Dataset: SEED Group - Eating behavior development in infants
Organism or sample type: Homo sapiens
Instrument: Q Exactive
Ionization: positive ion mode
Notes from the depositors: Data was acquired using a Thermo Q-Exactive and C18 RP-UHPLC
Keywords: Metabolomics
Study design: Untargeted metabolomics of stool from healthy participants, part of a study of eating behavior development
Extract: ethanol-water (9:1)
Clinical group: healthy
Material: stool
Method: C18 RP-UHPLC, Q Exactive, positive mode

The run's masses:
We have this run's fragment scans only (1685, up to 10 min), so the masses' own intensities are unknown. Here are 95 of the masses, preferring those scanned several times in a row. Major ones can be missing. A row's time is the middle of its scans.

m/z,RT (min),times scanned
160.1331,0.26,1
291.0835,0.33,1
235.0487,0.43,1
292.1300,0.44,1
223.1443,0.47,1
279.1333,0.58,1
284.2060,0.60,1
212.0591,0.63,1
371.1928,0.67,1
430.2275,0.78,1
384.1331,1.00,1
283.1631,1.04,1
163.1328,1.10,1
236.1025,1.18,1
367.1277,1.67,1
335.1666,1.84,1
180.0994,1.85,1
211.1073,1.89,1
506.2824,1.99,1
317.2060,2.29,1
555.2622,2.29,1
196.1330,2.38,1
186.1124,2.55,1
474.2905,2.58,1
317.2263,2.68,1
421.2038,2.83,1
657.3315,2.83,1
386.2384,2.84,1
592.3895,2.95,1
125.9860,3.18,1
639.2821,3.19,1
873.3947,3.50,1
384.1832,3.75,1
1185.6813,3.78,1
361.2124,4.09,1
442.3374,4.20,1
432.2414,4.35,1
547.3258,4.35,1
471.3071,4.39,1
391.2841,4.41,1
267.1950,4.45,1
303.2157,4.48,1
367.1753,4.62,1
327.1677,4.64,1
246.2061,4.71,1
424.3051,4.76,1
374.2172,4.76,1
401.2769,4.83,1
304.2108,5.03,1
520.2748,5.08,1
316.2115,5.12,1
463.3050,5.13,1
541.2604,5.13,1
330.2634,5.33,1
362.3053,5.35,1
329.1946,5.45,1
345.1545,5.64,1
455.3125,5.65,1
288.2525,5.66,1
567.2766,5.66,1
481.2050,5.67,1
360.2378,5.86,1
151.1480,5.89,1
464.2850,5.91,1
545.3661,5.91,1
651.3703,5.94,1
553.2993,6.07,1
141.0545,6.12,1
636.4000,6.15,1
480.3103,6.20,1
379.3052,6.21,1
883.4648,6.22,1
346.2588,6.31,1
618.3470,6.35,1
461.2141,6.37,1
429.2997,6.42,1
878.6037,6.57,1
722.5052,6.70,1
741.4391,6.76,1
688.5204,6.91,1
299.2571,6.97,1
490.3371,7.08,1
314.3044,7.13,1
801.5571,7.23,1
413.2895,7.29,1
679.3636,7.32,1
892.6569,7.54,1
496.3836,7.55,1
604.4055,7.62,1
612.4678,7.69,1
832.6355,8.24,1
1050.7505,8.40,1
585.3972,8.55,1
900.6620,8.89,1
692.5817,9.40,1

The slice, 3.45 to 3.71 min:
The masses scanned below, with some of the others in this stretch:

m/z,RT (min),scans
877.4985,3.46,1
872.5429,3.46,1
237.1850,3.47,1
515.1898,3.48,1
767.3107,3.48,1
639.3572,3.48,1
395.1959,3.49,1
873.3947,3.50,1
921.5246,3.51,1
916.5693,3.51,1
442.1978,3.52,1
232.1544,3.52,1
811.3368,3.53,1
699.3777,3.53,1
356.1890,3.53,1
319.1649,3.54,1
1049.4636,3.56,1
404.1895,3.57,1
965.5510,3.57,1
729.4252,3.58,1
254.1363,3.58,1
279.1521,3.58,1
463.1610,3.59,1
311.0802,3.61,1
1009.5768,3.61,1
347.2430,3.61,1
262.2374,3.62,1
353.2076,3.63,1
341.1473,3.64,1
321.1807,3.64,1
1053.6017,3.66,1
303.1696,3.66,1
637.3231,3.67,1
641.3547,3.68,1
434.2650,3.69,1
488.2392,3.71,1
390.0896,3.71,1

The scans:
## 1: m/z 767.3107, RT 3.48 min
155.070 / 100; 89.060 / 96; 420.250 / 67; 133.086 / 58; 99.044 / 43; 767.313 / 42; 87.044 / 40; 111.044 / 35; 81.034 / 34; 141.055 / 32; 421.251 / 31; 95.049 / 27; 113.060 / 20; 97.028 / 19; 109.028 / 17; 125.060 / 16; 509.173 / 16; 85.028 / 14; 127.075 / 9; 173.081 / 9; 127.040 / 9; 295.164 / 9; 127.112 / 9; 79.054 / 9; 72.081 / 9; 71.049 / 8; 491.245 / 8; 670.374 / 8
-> Fragments with one fitting formula: 155.070 C8H11O3+, 141.055 C7H9O3+, 133.086 C6H13O3+, 127.112 C8H15O+, 127.040 C6H7O3+, 125.060 C7H9O2+, 111.044 C6H7O2+, 109.028 C6H5O2+, 99.044 C5H7O2+, 95.049 C6H7O+, 89.060 C4H9O2+, 87.044 C4H7O2+, 85.028 C4H5O2+, 81.034 C5H5O+, 79.054 C6H7+, 72.081 C4H10N+, 71.049 C4H7O+.

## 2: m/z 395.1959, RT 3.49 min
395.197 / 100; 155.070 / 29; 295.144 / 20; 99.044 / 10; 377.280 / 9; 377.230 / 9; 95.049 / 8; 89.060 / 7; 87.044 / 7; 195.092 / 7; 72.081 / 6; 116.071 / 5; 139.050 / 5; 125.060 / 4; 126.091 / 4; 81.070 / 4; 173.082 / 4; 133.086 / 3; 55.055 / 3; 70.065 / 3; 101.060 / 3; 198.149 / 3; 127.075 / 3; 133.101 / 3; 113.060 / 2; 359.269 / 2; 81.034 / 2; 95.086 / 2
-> Best ion formula, uncertain: C23H27N2O4+. This ion alone may not settle the call. Confidence 0.57.
Assigned peaks:
m/z 55.055 C4H7+
m/z 70.065 C4H8N+
m/z 72.081 C4H10N+
m/z 81.034 C5H5O+
m/z 81.070 C6H9+
m/z 87.044 C4H7O2+
m/z 95.049 C6H7O+
m/z 95.086 C7H11+
m/z 99.044 C5H7O2+
m/z 101.060 C5H9O2+
m/z 113.060 C6H9O2+
m/z 116.071 C5H10NO2+
m/z 125.060 C7H9O2+
m/z 126.091 C7H12NO+
m/z 127.075 C7H11O2+
m/z 133.101 C10H13+
m/z 139.050 C6H7N2O2+
m/z 155.070 C8H11O3+
m/z 173.082 C8H13O4+
m/z 195.092 C13H11N2+
m/z 198.149 C11H20NO2+
m/z 295.144 C18H19N2O2+
m/z 395.197 C23H27N2O4+ (precursor)

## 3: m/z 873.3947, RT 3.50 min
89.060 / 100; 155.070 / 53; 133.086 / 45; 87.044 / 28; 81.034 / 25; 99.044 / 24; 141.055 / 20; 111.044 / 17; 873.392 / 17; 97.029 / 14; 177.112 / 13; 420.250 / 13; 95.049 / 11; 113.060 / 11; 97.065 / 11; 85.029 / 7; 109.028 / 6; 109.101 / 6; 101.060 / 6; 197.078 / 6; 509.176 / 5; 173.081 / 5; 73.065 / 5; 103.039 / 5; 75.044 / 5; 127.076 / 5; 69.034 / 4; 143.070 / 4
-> Fragments with one fitting formula: 155.070 C8H11O3+, 141.055 C7H9O3+, 133.086 C6H13O3+, 111.044 C6H7O2+, 109.101 C8H13+, 97.029 C5H5O2+, 95.049 C6H7O+, 89.060 C4H9O2+, 87.044 C4H7O2+, 85.029 C4H5O2+, 81.034 C5H5O+, 73.065 C4H9O+.

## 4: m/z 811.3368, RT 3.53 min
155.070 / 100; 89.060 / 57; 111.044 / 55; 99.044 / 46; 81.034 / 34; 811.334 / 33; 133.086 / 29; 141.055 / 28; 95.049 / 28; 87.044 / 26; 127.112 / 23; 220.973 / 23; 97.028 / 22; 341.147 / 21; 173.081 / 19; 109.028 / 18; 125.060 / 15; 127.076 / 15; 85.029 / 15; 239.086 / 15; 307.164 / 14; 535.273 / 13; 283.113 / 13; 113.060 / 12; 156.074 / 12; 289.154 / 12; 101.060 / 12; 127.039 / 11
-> Fragments with one fitting formula: 141.055 C7H9O3+, 127.112 C8H15O+, 127.076 C7H11O2+, 127.039 C6H7O3+, 125.060 C7H9O2+, 101.060 C5H9O2+, 99.044 C5H7O2+, 89.060 C4H9O2+, 87.044 C4H7O2+, 85.029 C4H5O2+, 81.034 C5H5O+.

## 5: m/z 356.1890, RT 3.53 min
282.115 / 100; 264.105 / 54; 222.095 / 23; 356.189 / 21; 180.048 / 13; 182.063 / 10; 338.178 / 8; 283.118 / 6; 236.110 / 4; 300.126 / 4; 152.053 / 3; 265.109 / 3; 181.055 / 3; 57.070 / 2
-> C18H30NO4S+; most likely C18H29NO4S as [M+H]+. No structure assigned. Confidence 0.87.
Assigned peaks:
m/z 180.048 C9H10NOS+
m/z 182.063 C9H12NOS+
m/z 222.095 C12H16NOS+
m/z 282.115 C14H20NO3S+ (C4H10O lost)
m/z 338.178 C18H28NO3S+ (H2O lost)
m/z 356.189 C18H30NO4S+ (precursor)

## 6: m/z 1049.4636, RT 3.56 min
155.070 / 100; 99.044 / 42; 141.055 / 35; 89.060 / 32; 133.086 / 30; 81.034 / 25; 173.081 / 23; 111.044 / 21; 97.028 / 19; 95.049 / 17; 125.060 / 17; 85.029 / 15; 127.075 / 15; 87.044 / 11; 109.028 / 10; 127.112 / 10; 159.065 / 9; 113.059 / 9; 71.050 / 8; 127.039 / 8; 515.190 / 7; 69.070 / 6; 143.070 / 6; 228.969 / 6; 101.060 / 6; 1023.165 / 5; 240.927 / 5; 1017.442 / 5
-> Fragments with one fitting formula: 133.086 C6H13O3+, 127.112 C8H15O+, 127.039 C6H7O3+, 125.060 C7H9O2+, 111.044 C6H7O2+, 101.060 C5H9O2+, 97.028 C5H5O2+, 95.049 C6H7O+, 89.060 C4H9O2+, 87.044 C4H7O2+, 85.029 C4H5O2+, 81.034 C5H5O+, 71.050 C4H7O+, 69.070 C5H9+.

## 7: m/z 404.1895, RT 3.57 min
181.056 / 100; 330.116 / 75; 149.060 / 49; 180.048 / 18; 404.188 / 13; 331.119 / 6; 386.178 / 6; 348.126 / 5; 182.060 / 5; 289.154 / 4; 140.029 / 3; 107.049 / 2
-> Candidate ion formulas, none certain: C22H30NO4S+, score 0.58. The first would be C22H29NO4S as [M+H]+. Assuming C22H30NO4S+: assigned ions: 386.178 C22H28NO3S+, 348.126 C18H22NO4S+, 330.116 C18H20NO3S+, 180.048 C9H10NOS+, 149.060 C9H9O2+.

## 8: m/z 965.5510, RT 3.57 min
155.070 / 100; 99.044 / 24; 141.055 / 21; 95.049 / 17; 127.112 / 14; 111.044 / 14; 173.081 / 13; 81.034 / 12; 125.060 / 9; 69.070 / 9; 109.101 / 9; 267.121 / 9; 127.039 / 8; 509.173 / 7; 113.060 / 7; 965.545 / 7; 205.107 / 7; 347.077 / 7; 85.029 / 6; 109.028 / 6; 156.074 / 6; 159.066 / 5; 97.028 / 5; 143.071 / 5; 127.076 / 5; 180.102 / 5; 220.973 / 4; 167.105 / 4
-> Tentatively OCCOCCOCCOCCOCCOCCOCCOCCOCCOCCOCCOCCOCCOCCOCCOCCOCCOCCOCCOCCOCCO (C42H86O22, [M+Na]+). This ion alone may not settle the call. Confidence 0.67.
Assigned peaks:
m/z 69.070 C5H9+
m/z 81.034 C5H5O+
m/z 85.029 C4H5O2+
m/z 95.049 C6H7O+
m/z 97.028 C5H5O2+
m/z 99.044 C5H7O2+
m/z 109.028 C6H5O2+
m/z 109.101 C8H13+
m/z 111.044 C6H7O2+
m/z 113.060 C6H9O2+
m/z 125.060 C7H9O2+
m/z 127.039 C6H7O3+
m/z 127.076 C7H11O2+
m/z 127.112 C8H15O+
m/z 141.055 C7H9O3+
m/z 143.071 C7H11O3+
m/z 155.070 C8H11O3+
m/z 159.066 C7H11O4+
m/z 167.105 C8H16NaO2+
m/z 173.081 C8H13O4+
m/z 205.107 C9H17O5+
m/z 347.077 C17H15O8+
m/z 965.545 C42H86NaO22+ (precursor)

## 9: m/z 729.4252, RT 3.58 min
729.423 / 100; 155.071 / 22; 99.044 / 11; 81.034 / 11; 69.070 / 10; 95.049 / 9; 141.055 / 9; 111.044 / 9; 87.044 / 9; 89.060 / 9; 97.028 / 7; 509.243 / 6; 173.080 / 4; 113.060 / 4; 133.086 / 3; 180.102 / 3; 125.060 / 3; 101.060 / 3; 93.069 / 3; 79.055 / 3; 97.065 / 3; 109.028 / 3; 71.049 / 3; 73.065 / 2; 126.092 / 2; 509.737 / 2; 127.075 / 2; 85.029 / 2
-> Fragments with one fitting formula: 155.071 C8H11O3+, 133.086 C6H13O3+, 126.092 C7H12NO+, 125.060 C7H9O2+, 101.060 C5H9O2+, 97.028 C5H5O2+, 93.069 C7H9+, 89.060 C4H9O2+, 87.044 C4H7O2+, 85.029 C4H5O2+, 81.034 C5H5O+, 79.055 C6H7+, 73.065 C4H9O+, 71.049 C4H7O+, 69.070 C5H9+.

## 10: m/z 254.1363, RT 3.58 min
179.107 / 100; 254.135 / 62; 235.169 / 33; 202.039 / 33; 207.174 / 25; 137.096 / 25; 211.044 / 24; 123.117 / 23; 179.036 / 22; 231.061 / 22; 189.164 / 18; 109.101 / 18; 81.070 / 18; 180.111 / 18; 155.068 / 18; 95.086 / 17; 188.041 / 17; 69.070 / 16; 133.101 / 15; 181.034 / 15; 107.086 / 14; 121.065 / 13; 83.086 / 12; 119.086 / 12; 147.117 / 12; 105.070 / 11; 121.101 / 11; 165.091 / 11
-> Fragments with one fitting formula: 123.117 C9H15+, 109.101 C8H13+, 95.086 C7H11+, 83.086 C6H11+, 81.070 C6H9+, 69.070 C5H9+.

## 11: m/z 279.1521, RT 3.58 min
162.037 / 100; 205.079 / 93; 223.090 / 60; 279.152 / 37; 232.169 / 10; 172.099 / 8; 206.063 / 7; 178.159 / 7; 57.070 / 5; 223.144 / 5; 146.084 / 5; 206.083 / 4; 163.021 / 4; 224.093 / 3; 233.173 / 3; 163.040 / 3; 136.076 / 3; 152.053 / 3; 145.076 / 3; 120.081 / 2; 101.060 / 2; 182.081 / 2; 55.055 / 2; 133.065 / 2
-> Best ion formula, uncertain: C15H23N2OS+. Confidence 0.57.
Assigned peaks:
m/z 57.070 C4H9+
m/z 162.037 C9H8NS+
m/z 163.021 C9H7OS+
m/z 178.159 C12H20N+
m/z 205.079 C11H13N2S+ (C4H10O lost)
m/z 206.063 C11H12NOS+ (C4H11N lost)
m/z 223.090 C11H15N2OS+ (C4H8 lost)
m/z 232.169 C15H22NO+ (HNS lost)
m/z 279.152 C15H23N2OS+ (precursor)

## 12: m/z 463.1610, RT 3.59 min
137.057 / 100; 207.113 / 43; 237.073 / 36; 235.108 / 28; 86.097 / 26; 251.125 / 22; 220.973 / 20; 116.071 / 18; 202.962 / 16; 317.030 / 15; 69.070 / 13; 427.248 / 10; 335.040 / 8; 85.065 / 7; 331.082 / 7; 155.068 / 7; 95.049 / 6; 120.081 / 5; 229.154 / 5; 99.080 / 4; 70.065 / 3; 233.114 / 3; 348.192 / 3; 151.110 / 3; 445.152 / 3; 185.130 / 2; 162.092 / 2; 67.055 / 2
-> Fragments with one fitting formula: 120.081 C8H10N+, 116.071 C5H10NO2+, 95.049 C6H7O+, 86.097 C5H12N+, 85.065 C5H9O+, 69.070 C5H9+.

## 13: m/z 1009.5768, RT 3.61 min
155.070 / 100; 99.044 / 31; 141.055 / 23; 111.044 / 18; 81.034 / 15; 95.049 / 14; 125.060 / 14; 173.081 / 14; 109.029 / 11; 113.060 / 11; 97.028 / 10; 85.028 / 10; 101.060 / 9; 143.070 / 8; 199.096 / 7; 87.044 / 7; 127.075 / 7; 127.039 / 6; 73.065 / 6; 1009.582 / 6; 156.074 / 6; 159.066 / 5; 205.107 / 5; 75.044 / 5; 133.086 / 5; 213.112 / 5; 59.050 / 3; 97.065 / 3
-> Tentatively OCCOCCOCCOCCOCCOCCOCCOCCOCCOCCOCCOCCOCCOCCOCCOCCOCCOCCOCCOCCOCCOCCO (C44H90O23, [M+Na]+). This ion alone may not settle the call. Confidence 0.69.
Assigned peaks:
m/z 73.065 C4H9O+
m/z 75.044 C3H7O2+
m/z 81.034 C5H5O+
m/z 85.028 C4H5O2+
m/z 87.044 C4H7O2+
m/z 95.049 C6H7O+
m/z 97.028 C5H5O2+
m/z 99.044 C5H7O2+
m/z 101.060 C5H9O2+
m/z 109.029 C6H5O2+
m/z 111.044 C6H7O2+
m/z 113.060 C6H9O2+
m/z 125.060 C7H9O2+
m/z 127.039 C6H7O3+
m/z 127.075 C7H11O2+
m/z 133.086 C6H13O3+
m/z 141.055 C7H9O3+
m/z 143.070 C7H11O3+
m/z 155.070 C8H11O3+
m/z 159.066 C7H11O4+
m/z 173.081 C8H13O4+
m/z 199.096 C10H15O4+
m/z 205.107 C9H17O5+
m/z 213.112 C11H17O4+
m/z 1009.582 C44H90NaO23+ (precursor)

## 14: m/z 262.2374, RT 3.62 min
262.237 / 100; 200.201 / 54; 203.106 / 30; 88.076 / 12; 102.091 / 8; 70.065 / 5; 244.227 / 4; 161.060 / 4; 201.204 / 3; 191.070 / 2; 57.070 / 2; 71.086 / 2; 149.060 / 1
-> Tentatively 2-[2-(2-hydroxyethoxy)ethyl-octylamino]ethanol, CCCCCCCCN(CCO)CCOCCO (C14H31NO3, [M+H]+). Confidence 0.68.
Structure candidates for C14H31NO3 [M+H]+, most likely first:
2-[2-(2-hydroxyethoxy)ethyl-octylamino]ethanol, CCCCCCCCN(CCO)CCOCCO 0.68
other 0.32
Assigned peaks:
m/z 70.065 C4H8N+
m/z 88.076 C4H10NO+
m/z 102.091 C5H12NO+
m/z 200.201 C12H26NO+ (C2H6O2 lost)
m/z 244.227 C14H30NO2+ (H2O lost)
m/z 262.237 C14H32NO3+ (precursor)

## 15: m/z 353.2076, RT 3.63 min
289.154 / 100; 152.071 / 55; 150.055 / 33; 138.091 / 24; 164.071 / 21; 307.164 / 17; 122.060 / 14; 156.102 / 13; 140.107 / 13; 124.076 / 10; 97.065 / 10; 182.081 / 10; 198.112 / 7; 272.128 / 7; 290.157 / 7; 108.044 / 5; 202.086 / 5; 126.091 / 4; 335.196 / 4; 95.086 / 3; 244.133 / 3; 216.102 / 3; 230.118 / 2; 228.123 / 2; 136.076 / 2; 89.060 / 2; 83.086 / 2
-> Best ion formula, uncertain: C18H29N2O5+. Confidence 0.56.
Assigned peaks:
m/z 97.065 C6H9O+
m/z 108.044 C6H6NO+
m/z 122.060 C7H8NO+
m/z 124.076 C7H10NO+
m/z 138.091 C8H12NO+
m/z 140.107 C8H14NO+
m/z 150.055 C8H8NO2+
m/z 152.071 C8H10NO2+
m/z 156.102 C8H14NO2+
m/z 164.071 C9H10NO2+
m/z 182.081 C9H12NO3+
m/z 198.112 C10H16NO3+
m/z 272.128 C16H18NO3+
m/z 289.154 C16H21N2O3+
m/z 307.164 C16H23N2O4+ (C2H6O lost)

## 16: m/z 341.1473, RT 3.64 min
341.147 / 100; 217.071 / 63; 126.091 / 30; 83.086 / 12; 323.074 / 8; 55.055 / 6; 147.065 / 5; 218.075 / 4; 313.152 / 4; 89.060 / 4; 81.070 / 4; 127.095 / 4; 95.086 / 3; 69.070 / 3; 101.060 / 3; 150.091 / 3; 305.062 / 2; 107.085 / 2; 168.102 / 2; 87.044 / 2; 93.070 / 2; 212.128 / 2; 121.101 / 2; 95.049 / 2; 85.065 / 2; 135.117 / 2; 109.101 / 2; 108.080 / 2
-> Best ion formula, uncertain: C17H22N2NaO4+. This scan alone may not settle the call. Confidence 0.81.
Assigned peaks:
m/z 55.055 C4H7+
m/z 69.070 C5H9+
m/z 81.070 C6H9+
m/z 83.086 C6H11+
m/z 95.086 C7H11+
m/z 101.060 C5H9O2+
m/z 126.091 C7H12NO+
m/z 147.065 C6H11O4+
m/z 217.071 C10H12NNaO3+•
m/z 313.152 C16H22N2NaO3+ (CO lost)
m/z 341.147 C17H22N2NaO4+ (precursor)

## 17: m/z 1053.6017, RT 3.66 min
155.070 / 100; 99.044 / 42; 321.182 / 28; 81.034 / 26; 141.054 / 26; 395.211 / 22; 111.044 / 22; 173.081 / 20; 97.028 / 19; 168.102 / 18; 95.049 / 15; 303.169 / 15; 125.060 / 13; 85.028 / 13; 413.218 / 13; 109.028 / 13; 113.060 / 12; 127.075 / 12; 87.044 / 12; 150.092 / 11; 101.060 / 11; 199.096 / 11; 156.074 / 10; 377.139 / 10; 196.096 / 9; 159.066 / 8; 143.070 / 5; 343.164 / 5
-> Tentatively O=C(CCCCCCC(=O)OCCOCCOCCOCCO)OCCOCCOCCOCCO (C24H46O12, [2M+H]+). This ion alone may not settle the call. Confidence 0.55.
Assigned peaks:
m/z 81.034 C5H5O+
m/z 85.028 C4H5O2+
m/z 87.044 C4H7O2+
m/z 95.049 C6H7O+
m/z 97.028 C5H5O2+
m/z 99.044 C5H7O2+
m/z 101.060 C5H9O2+
m/z 109.028 C6H5O2+
m/z 111.044 C6H7O2+
m/z 113.060 C6H9O2+
m/z 125.060 C7H9O2+
m/z 127.075 C7H11O2+
m/z 141.054 C7H9O3+
m/z 143.070 C7H11O3+
m/z 155.070 C8H11O3+
m/z 159.066 C7H11O4+
m/z 173.081 C8H13O4+
m/z 199.096 C10H15O4+
m/z 377.139 C23H21O5+
m/z 413.218 C21H33O8+

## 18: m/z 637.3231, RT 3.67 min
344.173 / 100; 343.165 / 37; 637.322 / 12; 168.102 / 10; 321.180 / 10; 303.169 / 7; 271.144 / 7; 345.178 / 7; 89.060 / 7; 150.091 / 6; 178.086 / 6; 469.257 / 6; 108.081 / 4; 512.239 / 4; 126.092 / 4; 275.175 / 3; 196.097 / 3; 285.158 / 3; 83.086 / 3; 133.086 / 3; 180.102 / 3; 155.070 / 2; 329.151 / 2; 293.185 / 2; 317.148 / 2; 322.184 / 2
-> Best ion formula, uncertain: C34H45N4O8+. This ion alone may not settle the call. Confidence 0.76.
Assigned peaks:
m/z 108.081 C7H10N+
m/z 126.092 C7H12NO+
m/z 150.091 C9H12NO+
m/z 168.102 C9H14NO2+
m/z 178.086 C10H12NO2+
m/z 271.144 C16H19N2O2+
m/z 303.169 C17H23N2O3+
m/z 321.180 C17H25N2O4+
m/z 343.165 C19H23N2O4+
m/z 344.173 C19H24N2O4+•
m/z 512.239 C27H34N3O7+
m/z 637.322 C34H45N4O8+ (precursor)

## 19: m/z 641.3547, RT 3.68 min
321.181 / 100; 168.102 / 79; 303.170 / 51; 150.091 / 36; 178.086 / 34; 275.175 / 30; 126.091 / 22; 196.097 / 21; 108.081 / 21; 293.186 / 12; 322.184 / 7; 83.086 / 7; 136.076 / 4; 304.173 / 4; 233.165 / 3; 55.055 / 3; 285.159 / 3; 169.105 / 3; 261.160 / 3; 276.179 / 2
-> Best ion formula, uncertain: C34H49N4O8+. This ion alone may not settle the call. Confidence 0.86.
Assigned peaks:
m/z 83.086 C6H11+
m/z 108.081 C7H10N+
m/z 126.091 C7H12NO+
m/z 136.076 C8H10NO+
m/z 150.091 C9H12NO+
m/z 168.102 C9H14NO2+
m/z 178.086 C10H12NO2+
m/z 196.097 C10H14NO3+
m/z 275.175 C16H23N2O2+
m/z 293.186 C16H25N2O3+
m/z 303.170 C17H23N2O3+
m/z 321.181 C17H25N2O4+

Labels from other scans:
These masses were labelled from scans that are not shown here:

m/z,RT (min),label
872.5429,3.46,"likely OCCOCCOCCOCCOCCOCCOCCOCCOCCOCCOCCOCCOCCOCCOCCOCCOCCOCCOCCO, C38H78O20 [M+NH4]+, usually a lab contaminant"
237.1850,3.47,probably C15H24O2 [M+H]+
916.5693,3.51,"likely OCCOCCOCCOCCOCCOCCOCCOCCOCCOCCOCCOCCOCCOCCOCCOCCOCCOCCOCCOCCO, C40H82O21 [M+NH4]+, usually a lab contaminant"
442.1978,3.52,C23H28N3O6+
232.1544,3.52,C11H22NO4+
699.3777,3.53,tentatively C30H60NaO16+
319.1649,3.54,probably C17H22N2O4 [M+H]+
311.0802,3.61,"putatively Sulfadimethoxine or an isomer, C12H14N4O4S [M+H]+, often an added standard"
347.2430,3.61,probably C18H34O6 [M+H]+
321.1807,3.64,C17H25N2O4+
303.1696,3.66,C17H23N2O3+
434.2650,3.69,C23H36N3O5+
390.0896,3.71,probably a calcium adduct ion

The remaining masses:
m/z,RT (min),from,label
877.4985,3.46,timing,"probably [M+Na]+ of the molecule that gives 872.5429 (C38H78O20), usually a lab contaminant"
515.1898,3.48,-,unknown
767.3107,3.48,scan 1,unknown
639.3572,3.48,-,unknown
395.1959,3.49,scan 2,tentatively C23H27N2O4+
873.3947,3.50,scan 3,unknown
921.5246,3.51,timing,"probably [M+Na]+ of the molecule that gives 916.5693 (C40H82O21), usually a lab contaminant"
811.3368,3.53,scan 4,unknown
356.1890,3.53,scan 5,probably C18H29NO4S [M+H]+
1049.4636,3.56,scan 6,unknown
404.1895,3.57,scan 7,unknown
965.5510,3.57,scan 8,"tentatively OCCOCCOCCOCCOCCOCCOCCOCCOCCOCCOCCOCCOCCOCCOCCOCCOCCOCCOCCOCCOCCO, C42H86O22 [M+Na]+, usually a lab contaminant"
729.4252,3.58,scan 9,unknown
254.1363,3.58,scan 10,unknown
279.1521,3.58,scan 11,tentatively C15H23N2OS+
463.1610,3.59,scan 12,unknown
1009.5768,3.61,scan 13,"tentatively OCCOCCOCCOCCOCCOCCOCCOCCOCCOCCOCCOCCOCCOCCOCCOCCOCCOCCOCCOCCOCCOCCO, C44H90O23 [M+Na]+, usually a lab contaminant"
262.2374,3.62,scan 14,"tentatively 2-[2-(2-hydroxyethoxy)ethyl-octylamino]ethanol, C14H31NO3 [M+H]+, usually a lab contaminant"
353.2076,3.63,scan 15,tentatively C18H29N2O5+
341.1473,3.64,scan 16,tentatively C17H22N2NaO4+
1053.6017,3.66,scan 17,"tentatively O=C(CCCCCCC(=O)OCCOCCOCCOCCO)OCCOCCOCCOCCO, C24H46O12 [2M+H]+, usually a lab contaminant"
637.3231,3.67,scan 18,tentatively C34H45N4O8+
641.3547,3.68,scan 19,tentatively C34H49N4O8+
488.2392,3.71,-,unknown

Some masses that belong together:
- At 3.46 min, 2 masses probably come from one molecule, likely OCCOCCOCCOCCOCCOCCOCCOCCOCCOCCOCCOCCOCCOCCOCCOCCOCCOCCOCCO (C38H78O20), usually a lab contaminant: 872.5429 [M+NH4]+ and 877.4985 [M+Na]+.
- At 3.51 min, 2 masses probably come from one molecule, likely OCCOCCOCCOCCOCCOCCOCCOCCOCCOCCOCCOCCOCCOCCOCCOCCOCCOCCOCCOCCO (C40H82O21), usually a lab contaminant: 916.5693 [M+NH4]+ and 921.5246 [M+Na]+.